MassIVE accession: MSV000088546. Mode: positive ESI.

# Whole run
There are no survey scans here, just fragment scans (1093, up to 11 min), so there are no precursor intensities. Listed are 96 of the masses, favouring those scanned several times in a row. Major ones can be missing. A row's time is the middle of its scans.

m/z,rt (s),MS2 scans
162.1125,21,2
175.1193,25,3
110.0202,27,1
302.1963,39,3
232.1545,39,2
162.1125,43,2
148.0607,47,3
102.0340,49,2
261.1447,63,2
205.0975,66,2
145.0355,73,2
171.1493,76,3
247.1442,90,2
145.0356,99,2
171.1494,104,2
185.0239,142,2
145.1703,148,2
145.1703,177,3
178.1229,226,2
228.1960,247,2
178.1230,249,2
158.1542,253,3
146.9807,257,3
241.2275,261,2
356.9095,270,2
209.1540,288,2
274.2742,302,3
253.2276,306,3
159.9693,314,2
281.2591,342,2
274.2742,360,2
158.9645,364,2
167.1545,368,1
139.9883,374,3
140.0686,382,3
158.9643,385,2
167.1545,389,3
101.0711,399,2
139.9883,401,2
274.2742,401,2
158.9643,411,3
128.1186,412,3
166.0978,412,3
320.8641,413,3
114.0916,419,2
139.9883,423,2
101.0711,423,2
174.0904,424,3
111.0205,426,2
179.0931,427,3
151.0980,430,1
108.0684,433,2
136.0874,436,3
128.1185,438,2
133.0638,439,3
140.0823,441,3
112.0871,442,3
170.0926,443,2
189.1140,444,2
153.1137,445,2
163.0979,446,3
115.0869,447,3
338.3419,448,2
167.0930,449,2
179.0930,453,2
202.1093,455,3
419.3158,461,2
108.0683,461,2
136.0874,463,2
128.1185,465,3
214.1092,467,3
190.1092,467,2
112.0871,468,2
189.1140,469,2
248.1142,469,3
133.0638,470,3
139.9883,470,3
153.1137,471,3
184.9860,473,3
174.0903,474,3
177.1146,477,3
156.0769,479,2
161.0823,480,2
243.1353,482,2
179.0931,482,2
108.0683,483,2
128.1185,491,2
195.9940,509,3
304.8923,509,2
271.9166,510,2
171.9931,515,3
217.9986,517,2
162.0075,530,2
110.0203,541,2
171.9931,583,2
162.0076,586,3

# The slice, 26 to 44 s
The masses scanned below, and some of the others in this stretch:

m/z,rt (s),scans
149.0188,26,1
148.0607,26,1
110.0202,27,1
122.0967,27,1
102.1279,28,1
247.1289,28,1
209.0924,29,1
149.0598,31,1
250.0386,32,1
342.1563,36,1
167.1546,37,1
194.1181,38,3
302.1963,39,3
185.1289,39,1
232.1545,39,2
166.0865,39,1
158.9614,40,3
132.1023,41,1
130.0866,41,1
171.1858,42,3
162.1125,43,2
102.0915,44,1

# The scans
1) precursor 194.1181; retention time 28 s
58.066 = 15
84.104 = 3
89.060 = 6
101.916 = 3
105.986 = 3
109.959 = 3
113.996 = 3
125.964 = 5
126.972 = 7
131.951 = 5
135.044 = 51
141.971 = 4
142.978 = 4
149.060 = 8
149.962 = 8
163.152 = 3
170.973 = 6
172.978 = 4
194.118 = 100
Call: Ion formula probably C11H16NO2+. (p = 0.66).
Chance of each structure for C11H16NO2 [M]+:
  (3-carboxyphenyl)methyl-trimethylazanium, C[N+](C)(C)Cc1cccc(C(=O)O)c1: 47%
  (4-carboxyphenyl)methyl-trimethylazanium, C[N+](C)(C)Cc1ccc(C(=O)O)cc1: 5%
  none of these: 48%
Annotated peaks:
  194.118: precursor
  149.060: C9H9O2+ (C2H7N lost)
  135.044: C8H7O2+ (C3H9N lost)
  58.066: C3H8N+ (C8H8O2 lost)

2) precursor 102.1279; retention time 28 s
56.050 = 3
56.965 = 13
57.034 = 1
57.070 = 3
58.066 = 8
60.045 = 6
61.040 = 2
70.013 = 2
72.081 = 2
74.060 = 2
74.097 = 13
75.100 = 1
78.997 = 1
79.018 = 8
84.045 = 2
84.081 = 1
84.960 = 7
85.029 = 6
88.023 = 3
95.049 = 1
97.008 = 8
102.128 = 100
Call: Ion formula C6H16N+; adduct and structure open. This scan alone may not settle the call.

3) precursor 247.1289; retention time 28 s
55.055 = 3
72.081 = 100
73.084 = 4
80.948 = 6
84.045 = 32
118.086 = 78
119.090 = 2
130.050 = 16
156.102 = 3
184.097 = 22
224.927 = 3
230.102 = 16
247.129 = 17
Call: Likely gamma-glutamylvaline, CC(C)C(NC(=O)CCC(N)C(=O)O)C(=O)O (C10H18N2O5, [M+H]+). (p = 0.70). Likely class: Carboxylic acids and derivatives.
Chance of each structure for C10H18N2O5 [M+H]+:
  gamma-glutamylvaline, CC(C)C(NC(=O)CCC(N)C(=O)O)C(=O)O: 70%
  2-amino-5-[[(1S)-1-carboxybutyl]amino]-5-oxopentanoic acid, CCCC(NC(=O)CCC(N)C(=O)O)C(=O)O: 4%
  none of these: 26%
Annotated peaks:
  247.129: precursor
  230.102: C10H16NO5+ (NH3 lost)
  184.097: C9H14NO3+ (CH5NO2 lost)
  130.050: C5H8NO3+ (piece *C(=O)CCC(N)C(=O)O)
  118.086: C5H12NO2+ (piece *NC(C(=O)O)C(C)C)
  84.045: C4H6NO+ (C6H13NO4 lost)
  72.081: C4H10N+ valine immonium

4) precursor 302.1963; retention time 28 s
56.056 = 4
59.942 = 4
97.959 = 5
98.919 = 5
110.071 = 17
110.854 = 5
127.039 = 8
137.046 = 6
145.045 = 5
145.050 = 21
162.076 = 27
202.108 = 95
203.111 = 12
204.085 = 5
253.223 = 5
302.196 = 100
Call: Tentatively CC1(C)CC(O)CC(C)(C)N1CCOC(=O)CCC(=O)O (C15H27NO5, [M+H]+). This scan alone may not settle the call. (p = 0.68).
Chance of each structure for C15H27NO5 [M+H]+:
  CC1(C)CC(O)CC(C)(C)N1CCOC(=O)CCC(=O)O: 68%
  none of these: 32%
Annotated peaks:
  302.196: precursor
  202.108: C9H16NO4+ (C6H12O lost)
  162.076: C6H12NO4+ (C9H16O lost)
  145.050: C6H9O4+ (C9H19NO lost)
  127.039: C6H7O3+ (C9H21NO2 lost)

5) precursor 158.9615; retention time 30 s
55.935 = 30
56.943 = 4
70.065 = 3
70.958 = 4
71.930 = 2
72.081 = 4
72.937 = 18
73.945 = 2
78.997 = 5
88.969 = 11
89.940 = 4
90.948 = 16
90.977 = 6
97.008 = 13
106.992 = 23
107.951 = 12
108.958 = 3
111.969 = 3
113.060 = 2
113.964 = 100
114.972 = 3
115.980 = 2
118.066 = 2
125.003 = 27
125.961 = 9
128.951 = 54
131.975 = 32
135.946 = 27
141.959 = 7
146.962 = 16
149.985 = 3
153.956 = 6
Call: Likely salt cluster ion. (p = 0.80)

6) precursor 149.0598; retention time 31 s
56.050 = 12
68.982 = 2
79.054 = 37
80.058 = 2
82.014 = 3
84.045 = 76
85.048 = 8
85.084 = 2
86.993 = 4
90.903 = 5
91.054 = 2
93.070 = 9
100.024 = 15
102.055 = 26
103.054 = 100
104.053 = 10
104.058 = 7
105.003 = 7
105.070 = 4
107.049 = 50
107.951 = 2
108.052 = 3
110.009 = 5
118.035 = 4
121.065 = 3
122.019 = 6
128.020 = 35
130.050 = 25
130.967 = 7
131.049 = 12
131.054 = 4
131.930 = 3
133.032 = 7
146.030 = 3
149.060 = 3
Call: C9H9O2+; most likely C9H8O2 as [M+H]+. No structure assigned. Much of the strong signal is not assigned to this ion.

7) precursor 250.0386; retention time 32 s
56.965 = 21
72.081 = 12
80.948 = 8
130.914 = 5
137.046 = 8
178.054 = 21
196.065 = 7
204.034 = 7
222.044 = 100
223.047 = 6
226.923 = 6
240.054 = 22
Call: Likely calcium adduct ion: CaC10H12NO4+. (p = 0.67)

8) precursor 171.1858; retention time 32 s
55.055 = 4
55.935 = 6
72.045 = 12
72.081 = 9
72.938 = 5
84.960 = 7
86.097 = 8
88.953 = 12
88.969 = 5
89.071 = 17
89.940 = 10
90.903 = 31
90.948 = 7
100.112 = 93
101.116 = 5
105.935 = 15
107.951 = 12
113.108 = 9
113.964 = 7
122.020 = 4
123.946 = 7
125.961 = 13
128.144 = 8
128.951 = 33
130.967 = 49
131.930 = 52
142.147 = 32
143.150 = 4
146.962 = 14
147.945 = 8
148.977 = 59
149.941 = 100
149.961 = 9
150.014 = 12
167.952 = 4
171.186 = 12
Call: C10H23N2+; most likely C10H22N2 as [M+H]+. No structure assigned. Much of the strong signal is not assigned to this ion.

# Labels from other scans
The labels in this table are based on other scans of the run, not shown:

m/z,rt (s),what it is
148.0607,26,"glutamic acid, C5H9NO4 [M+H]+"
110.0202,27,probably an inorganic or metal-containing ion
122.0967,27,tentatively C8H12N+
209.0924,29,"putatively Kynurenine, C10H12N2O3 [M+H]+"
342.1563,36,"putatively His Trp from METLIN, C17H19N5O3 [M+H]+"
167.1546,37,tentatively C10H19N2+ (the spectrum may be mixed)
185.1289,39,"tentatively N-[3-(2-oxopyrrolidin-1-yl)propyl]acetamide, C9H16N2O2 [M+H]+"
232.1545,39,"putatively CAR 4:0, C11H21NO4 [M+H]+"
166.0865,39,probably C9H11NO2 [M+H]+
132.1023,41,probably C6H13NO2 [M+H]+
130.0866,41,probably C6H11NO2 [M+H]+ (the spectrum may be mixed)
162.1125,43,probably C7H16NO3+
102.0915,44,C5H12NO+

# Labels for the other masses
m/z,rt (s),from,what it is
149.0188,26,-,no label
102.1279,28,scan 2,probably C6H16N+
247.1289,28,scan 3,"likely gamma-glutamylvaline, C10H18N2O5 [M+H]+"
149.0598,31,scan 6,probably C9H8O2 [M+H]+ (the spectrum may be mixed)
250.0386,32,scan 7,probably a calcium adduct ion
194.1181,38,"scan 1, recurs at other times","tentatively C11H16NO2+ (perhaps background, or a peak's tail)"
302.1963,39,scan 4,"tentatively CC1(C)CC(O)CC(C)(C)N1CCOC(=O)CCC(=O)O, C15H27NO5 [M+H]+, usually a lab contaminant"
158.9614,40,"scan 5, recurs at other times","probably a salt cluster ion (perhaps background, or a peak's tail)"
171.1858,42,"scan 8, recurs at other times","probably C10H22N2 [M+H]+ (the spectrum may be mixed) (perhaps background, or a peak's tail)"